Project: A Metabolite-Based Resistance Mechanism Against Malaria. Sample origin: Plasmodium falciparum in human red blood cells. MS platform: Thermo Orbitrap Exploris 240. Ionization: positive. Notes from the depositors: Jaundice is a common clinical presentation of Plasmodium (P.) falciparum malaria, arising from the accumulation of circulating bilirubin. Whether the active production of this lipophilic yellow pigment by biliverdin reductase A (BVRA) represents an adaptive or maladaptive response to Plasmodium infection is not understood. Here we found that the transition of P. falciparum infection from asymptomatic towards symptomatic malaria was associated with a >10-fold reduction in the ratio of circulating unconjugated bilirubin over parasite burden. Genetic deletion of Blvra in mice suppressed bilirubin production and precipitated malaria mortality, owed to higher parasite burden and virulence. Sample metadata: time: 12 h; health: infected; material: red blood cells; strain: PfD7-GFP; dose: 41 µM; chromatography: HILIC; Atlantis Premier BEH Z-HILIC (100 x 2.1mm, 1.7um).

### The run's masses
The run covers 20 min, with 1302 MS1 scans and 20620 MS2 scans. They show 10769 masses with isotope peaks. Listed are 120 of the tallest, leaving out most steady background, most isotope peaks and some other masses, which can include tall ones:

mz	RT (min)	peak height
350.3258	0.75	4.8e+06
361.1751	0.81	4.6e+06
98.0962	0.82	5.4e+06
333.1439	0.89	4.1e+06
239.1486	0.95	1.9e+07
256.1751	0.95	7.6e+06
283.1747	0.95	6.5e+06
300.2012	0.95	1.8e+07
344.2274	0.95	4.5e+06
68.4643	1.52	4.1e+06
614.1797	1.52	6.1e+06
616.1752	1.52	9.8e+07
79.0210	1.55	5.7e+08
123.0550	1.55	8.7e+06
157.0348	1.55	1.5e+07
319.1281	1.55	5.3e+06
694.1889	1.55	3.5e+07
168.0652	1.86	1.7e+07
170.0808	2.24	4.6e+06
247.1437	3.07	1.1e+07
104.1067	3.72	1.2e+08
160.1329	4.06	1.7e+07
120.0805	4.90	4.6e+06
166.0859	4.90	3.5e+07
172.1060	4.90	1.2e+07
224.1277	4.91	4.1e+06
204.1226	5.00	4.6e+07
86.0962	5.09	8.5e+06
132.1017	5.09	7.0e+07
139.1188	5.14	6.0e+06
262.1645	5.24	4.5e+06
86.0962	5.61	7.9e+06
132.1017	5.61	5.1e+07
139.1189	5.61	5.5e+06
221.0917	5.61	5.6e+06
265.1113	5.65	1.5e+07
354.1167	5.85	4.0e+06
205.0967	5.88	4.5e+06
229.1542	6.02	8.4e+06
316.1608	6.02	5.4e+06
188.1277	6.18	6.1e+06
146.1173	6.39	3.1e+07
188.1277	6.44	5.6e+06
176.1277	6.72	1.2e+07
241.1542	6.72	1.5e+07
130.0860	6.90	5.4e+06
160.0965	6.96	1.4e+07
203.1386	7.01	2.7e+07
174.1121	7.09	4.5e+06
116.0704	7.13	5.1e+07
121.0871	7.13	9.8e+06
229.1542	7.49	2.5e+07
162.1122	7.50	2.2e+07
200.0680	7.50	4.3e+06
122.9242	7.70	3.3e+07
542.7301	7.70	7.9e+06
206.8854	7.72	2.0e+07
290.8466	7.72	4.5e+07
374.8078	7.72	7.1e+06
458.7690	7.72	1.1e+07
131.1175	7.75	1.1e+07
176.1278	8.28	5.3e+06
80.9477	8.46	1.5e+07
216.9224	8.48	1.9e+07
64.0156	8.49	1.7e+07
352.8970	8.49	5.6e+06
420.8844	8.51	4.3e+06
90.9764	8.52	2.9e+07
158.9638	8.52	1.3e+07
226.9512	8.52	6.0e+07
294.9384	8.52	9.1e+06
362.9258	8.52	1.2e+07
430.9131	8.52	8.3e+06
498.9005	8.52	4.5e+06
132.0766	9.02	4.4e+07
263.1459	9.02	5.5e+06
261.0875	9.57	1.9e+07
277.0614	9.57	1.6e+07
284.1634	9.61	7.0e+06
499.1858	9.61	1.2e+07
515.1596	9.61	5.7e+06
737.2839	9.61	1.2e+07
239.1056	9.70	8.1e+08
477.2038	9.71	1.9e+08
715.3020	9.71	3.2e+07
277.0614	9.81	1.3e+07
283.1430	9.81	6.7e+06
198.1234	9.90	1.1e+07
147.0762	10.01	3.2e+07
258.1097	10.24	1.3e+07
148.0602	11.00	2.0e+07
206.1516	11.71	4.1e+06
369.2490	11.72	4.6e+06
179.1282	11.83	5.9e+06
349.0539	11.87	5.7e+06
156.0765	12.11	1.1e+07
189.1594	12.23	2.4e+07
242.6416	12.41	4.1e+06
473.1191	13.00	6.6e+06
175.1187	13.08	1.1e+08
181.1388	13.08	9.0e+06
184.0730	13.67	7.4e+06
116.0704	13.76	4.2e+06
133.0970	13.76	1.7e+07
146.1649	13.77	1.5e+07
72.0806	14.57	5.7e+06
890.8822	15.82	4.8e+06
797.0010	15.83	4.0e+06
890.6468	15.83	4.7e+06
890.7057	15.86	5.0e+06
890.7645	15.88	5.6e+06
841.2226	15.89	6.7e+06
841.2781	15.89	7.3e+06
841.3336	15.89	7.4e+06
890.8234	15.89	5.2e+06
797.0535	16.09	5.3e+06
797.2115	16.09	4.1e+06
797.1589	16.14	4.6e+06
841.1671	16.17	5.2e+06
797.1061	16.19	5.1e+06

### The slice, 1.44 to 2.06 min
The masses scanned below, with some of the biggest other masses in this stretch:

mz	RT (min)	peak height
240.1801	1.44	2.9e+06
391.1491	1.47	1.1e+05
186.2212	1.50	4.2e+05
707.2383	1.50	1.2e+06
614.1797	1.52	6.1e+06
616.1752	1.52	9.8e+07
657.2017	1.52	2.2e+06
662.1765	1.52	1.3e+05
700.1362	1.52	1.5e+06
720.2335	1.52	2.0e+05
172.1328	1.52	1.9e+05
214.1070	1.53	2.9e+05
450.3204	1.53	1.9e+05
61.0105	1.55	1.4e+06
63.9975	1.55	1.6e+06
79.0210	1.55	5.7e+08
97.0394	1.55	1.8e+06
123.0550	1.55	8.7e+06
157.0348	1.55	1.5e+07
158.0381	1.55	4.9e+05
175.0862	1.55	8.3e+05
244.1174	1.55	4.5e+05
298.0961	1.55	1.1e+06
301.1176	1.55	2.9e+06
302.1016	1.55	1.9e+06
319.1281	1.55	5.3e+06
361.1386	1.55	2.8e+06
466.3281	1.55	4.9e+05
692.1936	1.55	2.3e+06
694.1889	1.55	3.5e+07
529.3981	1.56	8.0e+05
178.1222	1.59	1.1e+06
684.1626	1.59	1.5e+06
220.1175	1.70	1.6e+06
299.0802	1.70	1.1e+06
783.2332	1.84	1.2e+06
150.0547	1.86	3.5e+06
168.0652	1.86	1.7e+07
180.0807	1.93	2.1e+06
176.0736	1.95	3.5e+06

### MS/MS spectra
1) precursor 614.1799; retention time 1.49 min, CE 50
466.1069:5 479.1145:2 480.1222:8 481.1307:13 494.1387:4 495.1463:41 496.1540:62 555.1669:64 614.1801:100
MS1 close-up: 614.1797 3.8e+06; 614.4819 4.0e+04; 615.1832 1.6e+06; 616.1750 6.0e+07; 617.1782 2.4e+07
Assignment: Tentatively 5'-Methylthioinosine, CSCC1OC(n2cnc3c(=O)[nH]cnc32)C(O)C1O (C11H14N4O4S, [2M+NH4]+). Another ion of the same compound would help confirm this. Estimated probability 0.58.
Fragment ions:
- m/z 614.1801 C22H32N9O8S2+ precursor
- m/z 555.1669 C20H29N9O6S2+•
- m/z 494.1387 C18H24N9O4S2+ (C4H8O4 lost)

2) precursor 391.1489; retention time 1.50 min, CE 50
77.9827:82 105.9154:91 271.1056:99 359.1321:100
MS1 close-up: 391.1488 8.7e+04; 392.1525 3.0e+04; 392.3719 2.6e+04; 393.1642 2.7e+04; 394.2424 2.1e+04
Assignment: Tentative composition C19H23N2O7+. This scan alone may not settle the call. Some main peaks are unassigned, so the spectrum may be mixed.

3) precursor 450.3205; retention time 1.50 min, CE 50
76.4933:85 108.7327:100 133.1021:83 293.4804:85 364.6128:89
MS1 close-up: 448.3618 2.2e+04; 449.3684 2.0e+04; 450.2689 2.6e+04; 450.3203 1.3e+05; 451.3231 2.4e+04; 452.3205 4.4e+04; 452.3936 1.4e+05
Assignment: Tentative composition C26H44NO5+. This scan alone may not settle the call. Some main peaks are unassigned, so the spectrum may be mixed.

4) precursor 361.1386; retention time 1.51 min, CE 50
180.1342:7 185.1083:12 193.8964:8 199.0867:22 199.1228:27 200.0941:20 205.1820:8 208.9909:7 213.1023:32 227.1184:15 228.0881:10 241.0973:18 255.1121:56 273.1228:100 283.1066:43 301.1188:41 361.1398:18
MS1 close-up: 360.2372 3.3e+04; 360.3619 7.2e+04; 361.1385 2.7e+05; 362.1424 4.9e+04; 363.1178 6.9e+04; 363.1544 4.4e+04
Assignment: C18H21N2O6+; most likely C18H20N2O6 as [M+H]+. No structure assigned. Estimated probability 0.92.
Fragment ions:
- m/z 361.1398 C18H21N2O6+ precursor
- m/z 301.1188 C16H17N2O4+ (C2H4O2 lost)
- m/z 283.1066 C16H15N2O3+ (C2H6O3 lost)
- m/z 273.1228 C15H17N2O3+ (C3H4O3 lost)
- m/z 255.1121 C15H15N2O2+ (C3H6O4 lost)
- m/z 241.0973 C14H13N2O2+ (C4H8O4 lost)
- m/z 227.1184 C14H15N2O+ (C4H6O5 lost)
- m/z 213.1023 C13H13N2O+ (C5H8O5 lost)
- m/z 200.0941 C12H12N2O+•
- m/z 199.1228 C13H15N2+ (C5H6O6 lost)
- m/z 199.0867 C12H11N2O+ (C6H10O5 lost)
Candidates for C18H20N2O6 [M+H]+, with the chance of each:
- CC1=C(CCC(=O)O)C(=Cc2[nH]c(C=O)c(C)c2CCC(=O)O)NC1=O (in silico), p=0.09
- Cc1c(-c2[nH]c(C=O)c(CCC(=O)O)c2C)[nH]c(C=O)c1CCC(=O)O (in silico), p=0.03
- Cc1c(C=O)[nH]c(-c2[nH]c(C=O)c(C)c2CCC(=O)O)c1CCC(=O)O (in silico), p=0.03
- something else, p=0.85

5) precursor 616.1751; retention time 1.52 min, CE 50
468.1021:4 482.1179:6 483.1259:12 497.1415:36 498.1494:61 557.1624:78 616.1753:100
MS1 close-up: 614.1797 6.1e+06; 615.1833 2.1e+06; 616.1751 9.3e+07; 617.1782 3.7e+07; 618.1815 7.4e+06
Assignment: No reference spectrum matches. Ranked ion formulas (unconfirmed): C24H36NNaO14P+, score 0.19.

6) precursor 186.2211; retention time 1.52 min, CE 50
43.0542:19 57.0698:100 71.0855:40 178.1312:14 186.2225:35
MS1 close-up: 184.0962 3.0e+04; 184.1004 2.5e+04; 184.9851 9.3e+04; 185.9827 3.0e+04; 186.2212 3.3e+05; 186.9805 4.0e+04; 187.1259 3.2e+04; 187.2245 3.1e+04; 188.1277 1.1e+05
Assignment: Composition C12H28N+; not identified further. Estimated probability 1.00. Class: Organonitrogen compounds.
Fragment ions:
- m/z 186.2225 C12H28N+ precursor
- m/z 71.0855 C5H11+ (C7H17N lost)
- m/z 57.0698 C4H9+ (C8H19N lost)
- m/z 43.0542 C3H7+ (C9H21N lost)

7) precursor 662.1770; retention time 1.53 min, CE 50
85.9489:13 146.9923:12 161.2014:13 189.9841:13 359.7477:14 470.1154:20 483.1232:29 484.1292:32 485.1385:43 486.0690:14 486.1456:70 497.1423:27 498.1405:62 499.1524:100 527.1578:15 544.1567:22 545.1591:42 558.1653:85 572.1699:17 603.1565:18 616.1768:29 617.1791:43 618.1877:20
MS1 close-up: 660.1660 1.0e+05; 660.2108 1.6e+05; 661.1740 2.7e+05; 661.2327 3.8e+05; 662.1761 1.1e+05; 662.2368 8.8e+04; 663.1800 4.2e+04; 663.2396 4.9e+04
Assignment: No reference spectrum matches. Formula: undetermined. Precursor loses CO2 to 618.1877, C6H8O6 to 486.1456.

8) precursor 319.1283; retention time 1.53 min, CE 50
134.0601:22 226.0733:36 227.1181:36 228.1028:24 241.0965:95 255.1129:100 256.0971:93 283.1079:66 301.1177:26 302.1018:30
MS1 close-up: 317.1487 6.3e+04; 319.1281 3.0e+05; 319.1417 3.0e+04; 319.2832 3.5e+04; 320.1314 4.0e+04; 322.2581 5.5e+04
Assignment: C16H19N2O5+; most likely C16H18N2O5 as [M+H]+. No structure assigned. Estimated probability 0.86.
Fragment ions:
- m/z 302.1018 C16H16NO5+ (NH3 lost)
- m/z 301.1177 C16H17N2O4+ (H2O lost)
- m/z 283.1079 C16H15N2O3+ (2 H2O lost)
- m/z 256.0971 C15H14NO3+ (CH5NO2 lost)
- m/z 255.1129 C15H15N2O2+ (CH2O2 + H2O lost)
- m/z 241.0965 C14H13N2O2+ (C2H6O3 lost)
- m/z 227.1181 C14H15N2O+ (C2H4O4 lost)
- m/z 226.0733 C13H10N2O2+•
- m/z 134.0601 C8H8NO+ (C8H11NO4 lost)
Candidates for C16H18N2O5 [M+H]+, with the chance of each:
- C=CC1=C(C)C(=O)NC1=CC1(O)NC(=O)C(CCC(=O)O)=C1C, p=0.16
- C=CC1=C(C)C(=O)NC1(O)C=C1NC(=O)C(CCC(=O)O)=C1C, p=0.15
- C=CC1=C(C)C(O)(C=C2NC(=O)C(CCC(=O)O)=C2C)NC1=O, p=0.12
- C=CC1=C(C)C(=CC2(O)NC(=O)C(CCC(=O)O)=C2C)NC1=O, p=0.12
- something else, p=0.45

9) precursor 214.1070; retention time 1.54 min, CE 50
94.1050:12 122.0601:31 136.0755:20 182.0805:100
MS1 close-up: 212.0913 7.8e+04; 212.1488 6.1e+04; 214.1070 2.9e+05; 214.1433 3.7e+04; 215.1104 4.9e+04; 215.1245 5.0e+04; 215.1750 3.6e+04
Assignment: C10H16NO4+; most likely C10H15NO4 as [M+H]+. No structure assigned. Estimated probability 0.72.
Fragment ions:
- m/z 182.0805 C9H12NO3+ (CH4O lost)
- m/z 136.0755 C8H10NO+ (C2H6O3 lost)
- m/z 122.0601 C7H8NO+ (C3H8O3 lost)

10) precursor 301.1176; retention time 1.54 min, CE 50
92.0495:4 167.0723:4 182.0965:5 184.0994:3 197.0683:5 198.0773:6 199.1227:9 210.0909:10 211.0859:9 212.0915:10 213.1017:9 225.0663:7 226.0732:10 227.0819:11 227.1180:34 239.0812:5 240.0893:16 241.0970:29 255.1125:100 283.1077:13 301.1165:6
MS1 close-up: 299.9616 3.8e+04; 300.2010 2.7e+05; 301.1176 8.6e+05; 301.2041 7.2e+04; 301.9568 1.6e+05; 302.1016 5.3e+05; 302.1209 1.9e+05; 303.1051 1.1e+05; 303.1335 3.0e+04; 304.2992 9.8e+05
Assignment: Appears at about the same time as scan 4, which has this ion among its fragments, so it may be a piece formed before the scan. Going by this scan only: Composition C16H17N2O4+; not identified further. Estimated probability 1.00.
Fragment ions:
- m/z 301.1165 C16H17N2O4+ precursor
- m/z 283.1077 C16H15N2O3+ (H2O lost)
- m/z 255.1125 C15H15N2O2+ (CH2O2 lost)
- m/z 241.0970 C14H13N2O2+ (C2H4O2 lost)
- m/z 240.0893 C14H12N2O2+•
- m/z 239.0812 C14H11N2O2+ (C2H6O2 lost)
- m/z 227.1180 C14H15N2O+ (C2H2O3 lost)
- m/z 227.0819 C13H11N2O2+ (C3H6O2 lost)
- m/z 226.0732 C13H10N2O2+•
- m/z 225.0663 C13H9N2O2+ (C3H8O2 lost)
- m/z 213.1017 C13H13N2O+ (C3H4O3 lost)
- m/z 212.0915 C10H14NO4+ (C6H3N lost)
- m/z 211.0859 C13H11N2O+ (C3H6O3 lost)
- m/z 210.0909 C14H12NO+ (C2H5NO3 lost)
- m/z 199.1227 C13H15N2+ (C3H2O4 lost)
- m/z 182.0965 C13H12N+ (C3H5NO4 lost)

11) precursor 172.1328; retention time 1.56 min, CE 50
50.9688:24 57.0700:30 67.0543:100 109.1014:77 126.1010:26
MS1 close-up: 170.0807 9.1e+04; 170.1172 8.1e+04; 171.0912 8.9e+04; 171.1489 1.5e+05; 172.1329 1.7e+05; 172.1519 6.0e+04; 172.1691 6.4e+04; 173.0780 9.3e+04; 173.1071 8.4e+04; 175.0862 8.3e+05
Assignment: Composition C9H18NO2+; not identified further. Estimated probability 0.99.
Fragment ions:
- m/z 109.1014 C8H13+ (CH5NO2 lost)
- m/z 67.0543 C5H7+ (C4H11NO2 lost)
- m/z 57.0700 C4H9+ (C5H9NO2 lost)

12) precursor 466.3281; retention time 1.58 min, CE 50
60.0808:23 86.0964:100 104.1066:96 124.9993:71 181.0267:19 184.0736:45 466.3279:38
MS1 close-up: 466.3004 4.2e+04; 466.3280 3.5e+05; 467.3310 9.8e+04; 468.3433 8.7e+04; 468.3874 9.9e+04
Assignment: Lipid LPC O-15:1 (C23H48NO6P, [M+H]+); chains and positions are not fixed. Estimated probability 0.99.
Fragment ions:
- m/z 466.3279 C23H49NO6P+ precursor
- m/z 184.0736 C5H15NO4P+
- m/z 181.0267 C5H10O5P+
- m/z 124.9993 C2H6O4P+
- m/z 104.1066 C5H14NO+
- m/z 86.0964 C5H12N+
- m/z 60.0808 C3H10N+

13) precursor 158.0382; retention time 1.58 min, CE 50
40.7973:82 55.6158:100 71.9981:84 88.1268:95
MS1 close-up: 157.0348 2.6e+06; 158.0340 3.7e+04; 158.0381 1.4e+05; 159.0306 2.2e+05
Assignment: Tentative composition C4H13O2S2+. What was isolated is the M+1 isotope of that ion.

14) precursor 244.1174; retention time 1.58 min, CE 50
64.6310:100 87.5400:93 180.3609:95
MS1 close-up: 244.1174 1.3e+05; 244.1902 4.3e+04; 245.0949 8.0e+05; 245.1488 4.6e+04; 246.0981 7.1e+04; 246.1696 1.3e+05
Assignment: Tentative composition C11H18NO5+. This scan alone may not settle the call. Some main peaks are unassigned, so the spectrum may be mixed.

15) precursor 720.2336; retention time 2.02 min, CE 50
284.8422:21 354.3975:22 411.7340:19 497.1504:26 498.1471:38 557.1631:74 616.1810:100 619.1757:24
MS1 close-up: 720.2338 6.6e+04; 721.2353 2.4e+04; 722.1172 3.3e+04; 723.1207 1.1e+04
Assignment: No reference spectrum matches. Ranked ion formulas (unconfirmed): C38H39N3NaO8S+, score 0.16.

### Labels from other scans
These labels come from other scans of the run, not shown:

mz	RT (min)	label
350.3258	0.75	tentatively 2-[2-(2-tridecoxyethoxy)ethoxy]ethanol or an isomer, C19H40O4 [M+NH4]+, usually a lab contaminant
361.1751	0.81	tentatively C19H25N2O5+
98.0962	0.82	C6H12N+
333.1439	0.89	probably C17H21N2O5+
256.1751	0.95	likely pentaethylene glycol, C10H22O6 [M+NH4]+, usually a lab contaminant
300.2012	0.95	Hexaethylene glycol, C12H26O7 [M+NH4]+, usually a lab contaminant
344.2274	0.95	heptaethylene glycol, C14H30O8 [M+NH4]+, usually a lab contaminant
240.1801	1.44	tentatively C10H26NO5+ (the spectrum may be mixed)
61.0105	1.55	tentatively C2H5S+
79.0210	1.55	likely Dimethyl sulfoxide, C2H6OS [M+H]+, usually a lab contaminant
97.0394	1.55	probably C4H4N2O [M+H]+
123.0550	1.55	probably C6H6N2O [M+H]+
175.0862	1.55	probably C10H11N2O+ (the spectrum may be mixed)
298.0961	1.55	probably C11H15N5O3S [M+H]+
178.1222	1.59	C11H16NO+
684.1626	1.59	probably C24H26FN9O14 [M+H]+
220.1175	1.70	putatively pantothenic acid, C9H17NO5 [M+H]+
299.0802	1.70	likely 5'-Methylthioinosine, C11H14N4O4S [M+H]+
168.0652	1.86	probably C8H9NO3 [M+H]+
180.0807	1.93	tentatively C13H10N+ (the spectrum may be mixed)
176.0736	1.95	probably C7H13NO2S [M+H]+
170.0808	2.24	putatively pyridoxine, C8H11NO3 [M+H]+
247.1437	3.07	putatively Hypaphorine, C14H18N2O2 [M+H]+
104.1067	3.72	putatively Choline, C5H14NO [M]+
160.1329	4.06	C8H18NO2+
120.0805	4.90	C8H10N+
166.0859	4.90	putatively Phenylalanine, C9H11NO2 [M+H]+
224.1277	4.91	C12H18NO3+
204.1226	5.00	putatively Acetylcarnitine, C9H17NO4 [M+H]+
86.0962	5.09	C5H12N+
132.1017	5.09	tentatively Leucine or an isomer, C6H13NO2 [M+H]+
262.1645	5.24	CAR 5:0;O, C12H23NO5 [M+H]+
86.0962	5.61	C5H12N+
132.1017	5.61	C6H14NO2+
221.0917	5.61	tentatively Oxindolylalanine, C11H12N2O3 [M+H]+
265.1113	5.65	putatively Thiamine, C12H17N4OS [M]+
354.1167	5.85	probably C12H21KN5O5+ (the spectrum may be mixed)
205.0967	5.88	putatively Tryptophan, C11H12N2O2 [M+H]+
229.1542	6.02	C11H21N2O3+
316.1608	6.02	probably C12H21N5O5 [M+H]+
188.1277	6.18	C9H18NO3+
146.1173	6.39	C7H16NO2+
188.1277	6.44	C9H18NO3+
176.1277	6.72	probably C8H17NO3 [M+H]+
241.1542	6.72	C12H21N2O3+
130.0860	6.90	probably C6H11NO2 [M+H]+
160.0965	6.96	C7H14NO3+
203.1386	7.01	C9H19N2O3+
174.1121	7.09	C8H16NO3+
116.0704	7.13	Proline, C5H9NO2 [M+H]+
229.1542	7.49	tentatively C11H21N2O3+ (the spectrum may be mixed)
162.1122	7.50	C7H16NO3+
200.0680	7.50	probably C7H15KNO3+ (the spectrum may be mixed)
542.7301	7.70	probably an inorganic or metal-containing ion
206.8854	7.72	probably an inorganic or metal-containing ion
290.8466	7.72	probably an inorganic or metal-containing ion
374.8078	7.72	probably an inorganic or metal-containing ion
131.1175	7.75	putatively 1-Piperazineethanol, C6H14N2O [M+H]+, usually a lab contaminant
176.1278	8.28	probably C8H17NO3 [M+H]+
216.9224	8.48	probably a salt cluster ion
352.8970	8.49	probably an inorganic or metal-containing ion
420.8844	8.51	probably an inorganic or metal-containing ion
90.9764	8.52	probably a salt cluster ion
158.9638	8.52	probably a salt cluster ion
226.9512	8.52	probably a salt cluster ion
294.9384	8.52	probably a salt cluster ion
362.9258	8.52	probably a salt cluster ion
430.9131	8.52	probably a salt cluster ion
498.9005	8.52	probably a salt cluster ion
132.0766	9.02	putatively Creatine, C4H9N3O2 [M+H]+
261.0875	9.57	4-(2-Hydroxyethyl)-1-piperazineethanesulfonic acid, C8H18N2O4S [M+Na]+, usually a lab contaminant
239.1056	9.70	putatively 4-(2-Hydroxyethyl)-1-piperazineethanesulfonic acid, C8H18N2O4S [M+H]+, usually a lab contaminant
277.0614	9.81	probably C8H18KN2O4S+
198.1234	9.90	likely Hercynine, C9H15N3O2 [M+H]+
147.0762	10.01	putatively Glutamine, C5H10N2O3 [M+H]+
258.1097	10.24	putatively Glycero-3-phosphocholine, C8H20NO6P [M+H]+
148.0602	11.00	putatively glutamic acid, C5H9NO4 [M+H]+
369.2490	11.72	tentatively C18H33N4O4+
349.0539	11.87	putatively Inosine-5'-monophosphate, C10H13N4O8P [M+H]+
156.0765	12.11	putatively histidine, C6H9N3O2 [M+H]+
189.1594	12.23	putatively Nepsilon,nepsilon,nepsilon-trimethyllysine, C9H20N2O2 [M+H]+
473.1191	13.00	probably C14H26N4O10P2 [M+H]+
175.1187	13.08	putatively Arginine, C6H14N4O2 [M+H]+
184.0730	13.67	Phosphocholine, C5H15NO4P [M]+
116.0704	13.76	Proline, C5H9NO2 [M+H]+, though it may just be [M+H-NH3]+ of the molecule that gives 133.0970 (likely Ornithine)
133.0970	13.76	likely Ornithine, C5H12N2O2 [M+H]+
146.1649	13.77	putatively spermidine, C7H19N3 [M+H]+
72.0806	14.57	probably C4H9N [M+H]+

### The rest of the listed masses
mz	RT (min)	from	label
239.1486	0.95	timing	probably [M+H]+ of the molecule that gives 256.1751 (likely pentaethylene glycol), usually a lab contaminant
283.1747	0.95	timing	probably [M+H]+ of the molecule that gives 300.2012 (Hexaethylene glycol), usually a lab contaminant
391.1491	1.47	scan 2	tentatively C19H23N2O7+ (the spectrum may be mixed)
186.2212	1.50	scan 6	C12H28N+
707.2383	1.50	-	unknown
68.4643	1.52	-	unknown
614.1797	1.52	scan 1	tentatively 5'-Methylthioinosine, C11H14N4O4S [2M+NH4]+
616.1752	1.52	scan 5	unknown
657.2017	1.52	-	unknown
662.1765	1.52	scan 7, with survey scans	probably an isotope peak of 661.1733
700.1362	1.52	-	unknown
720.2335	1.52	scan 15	unknown
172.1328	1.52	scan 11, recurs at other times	C9H18NO2+ (perhaps background, or a peak's tail)
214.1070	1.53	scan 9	probably C10H15NO4 [M+H]+
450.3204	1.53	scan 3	tentatively C26H44NO5+ (the spectrum may be mixed)
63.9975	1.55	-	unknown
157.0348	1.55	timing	probably [2M+H]+ of the molecule that gives 79.0210 (likely Dimethyl sulfoxide), usually a lab contaminant
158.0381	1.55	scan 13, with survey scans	probably an isotope peak of 157.0348
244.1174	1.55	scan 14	tentatively C11H18NO5+ (the spectrum may be mixed)
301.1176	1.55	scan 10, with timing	probably [M+H-H2O]+ of the molecule that gives 319.1281 (C16H18N2O5)
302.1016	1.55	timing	probably [M+H-NH3]+ of the molecule that gives 319.1281 (C16H18N2O5)
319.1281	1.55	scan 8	probably C16H18N2O5 [M+H]+
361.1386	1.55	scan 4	probably C18H20N2O6 [M+H]+
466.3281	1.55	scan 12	LPC O-15:1, C23H48NO6P [M+H]+
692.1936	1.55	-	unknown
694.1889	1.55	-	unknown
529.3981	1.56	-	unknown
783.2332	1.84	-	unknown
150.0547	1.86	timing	probably [M+H-H2O]+ of the molecule that gives 168.0652 (C8H9NO3)
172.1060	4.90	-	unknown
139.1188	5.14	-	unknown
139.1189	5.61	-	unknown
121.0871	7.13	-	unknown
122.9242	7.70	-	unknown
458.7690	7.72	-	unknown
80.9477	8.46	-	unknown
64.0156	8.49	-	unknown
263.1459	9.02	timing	probably [2M+H]+ of the molecule that gives 132.0766 (putatively Creatine)
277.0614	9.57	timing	probably [M+K]+ of the molecule that gives 261.0875 (C8H18N2O4S), usually a lab contaminant
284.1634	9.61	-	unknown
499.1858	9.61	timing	probably [2M+Na]+ of the molecule that gives 261.0875 (C8H18N2O4S), usually a lab contaminant
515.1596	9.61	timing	probably [2M+K]+ of the molecule that gives 261.0875 (C8H18N2O4S), usually a lab contaminant
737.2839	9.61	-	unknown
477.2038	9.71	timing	probably [2M+H]+ of the molecule that gives 239.1056 (C8H18N2O4S), usually a lab contaminant
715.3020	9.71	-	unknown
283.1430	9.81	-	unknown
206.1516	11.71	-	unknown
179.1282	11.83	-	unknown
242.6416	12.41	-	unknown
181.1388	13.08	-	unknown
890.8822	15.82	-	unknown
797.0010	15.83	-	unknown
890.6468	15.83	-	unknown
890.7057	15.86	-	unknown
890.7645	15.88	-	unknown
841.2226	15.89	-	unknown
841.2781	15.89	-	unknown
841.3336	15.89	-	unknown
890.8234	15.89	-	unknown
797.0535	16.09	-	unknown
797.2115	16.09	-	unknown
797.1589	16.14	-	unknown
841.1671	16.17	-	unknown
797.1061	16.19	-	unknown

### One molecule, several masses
- At 0.95 min, 2 masses probably come from one molecule, Hexaethylene glycol (C12H26O7), usually a lab contaminant: 300.2012 [M+NH4]+ and 283.1747 [M+H]+.
- At 0.95 min, 2 masses probably come from one molecule, likely pentaethylene glycol (C10H22O6), usually a lab contaminant: 256.1751 [M+NH4]+ and 239.1486 [M+H]+.
- At 1.55 min, 2 masses probably come from one molecule, likely Dimethyl sulfoxide (C2H6OS), usually a lab contaminant: 79.0210 [M+H]+ and 157.0348 [2M+H]+.
- At 1.55 min, 3 masses probably come from one molecule, C16H18N2O5: 319.1281 [M+H]+, 301.1176 [M+H-H2O]+ and 302.1016 [M+H-NH3]+.
- At 1.86 min, 2 masses probably come from one molecule, C8H9NO3: 168.0652 [M+H]+ and 150.0547 [M+H-H2O]+.
- At 9.02 min, 2 masses probably come from one molecule, putatively Creatine (C4H9N3O2): 132.0766 [M+H]+ and 263.1459 [2M+H]+.
- At 9.57 min, 4 masses probably come from one molecule, 4-(2-Hydroxyethyl)-1-piperazineethanesulfonic acid (C8H18N2O4S), usually a lab contaminant: 261.0875 [M+Na]+, 277.0614 [M+K]+, 499.1858 [2M+Na]+ and 515.1596 [2M+K]+.
- At 9.70 min, 2 masses probably come from one molecule, putatively 4-(2-Hydroxyethyl)-1-piperazineethanesulfonic acid (C8H18N2O4S), usually a lab contaminant: 239.1056 [M+H]+ and 477.2038 [2M+H]+.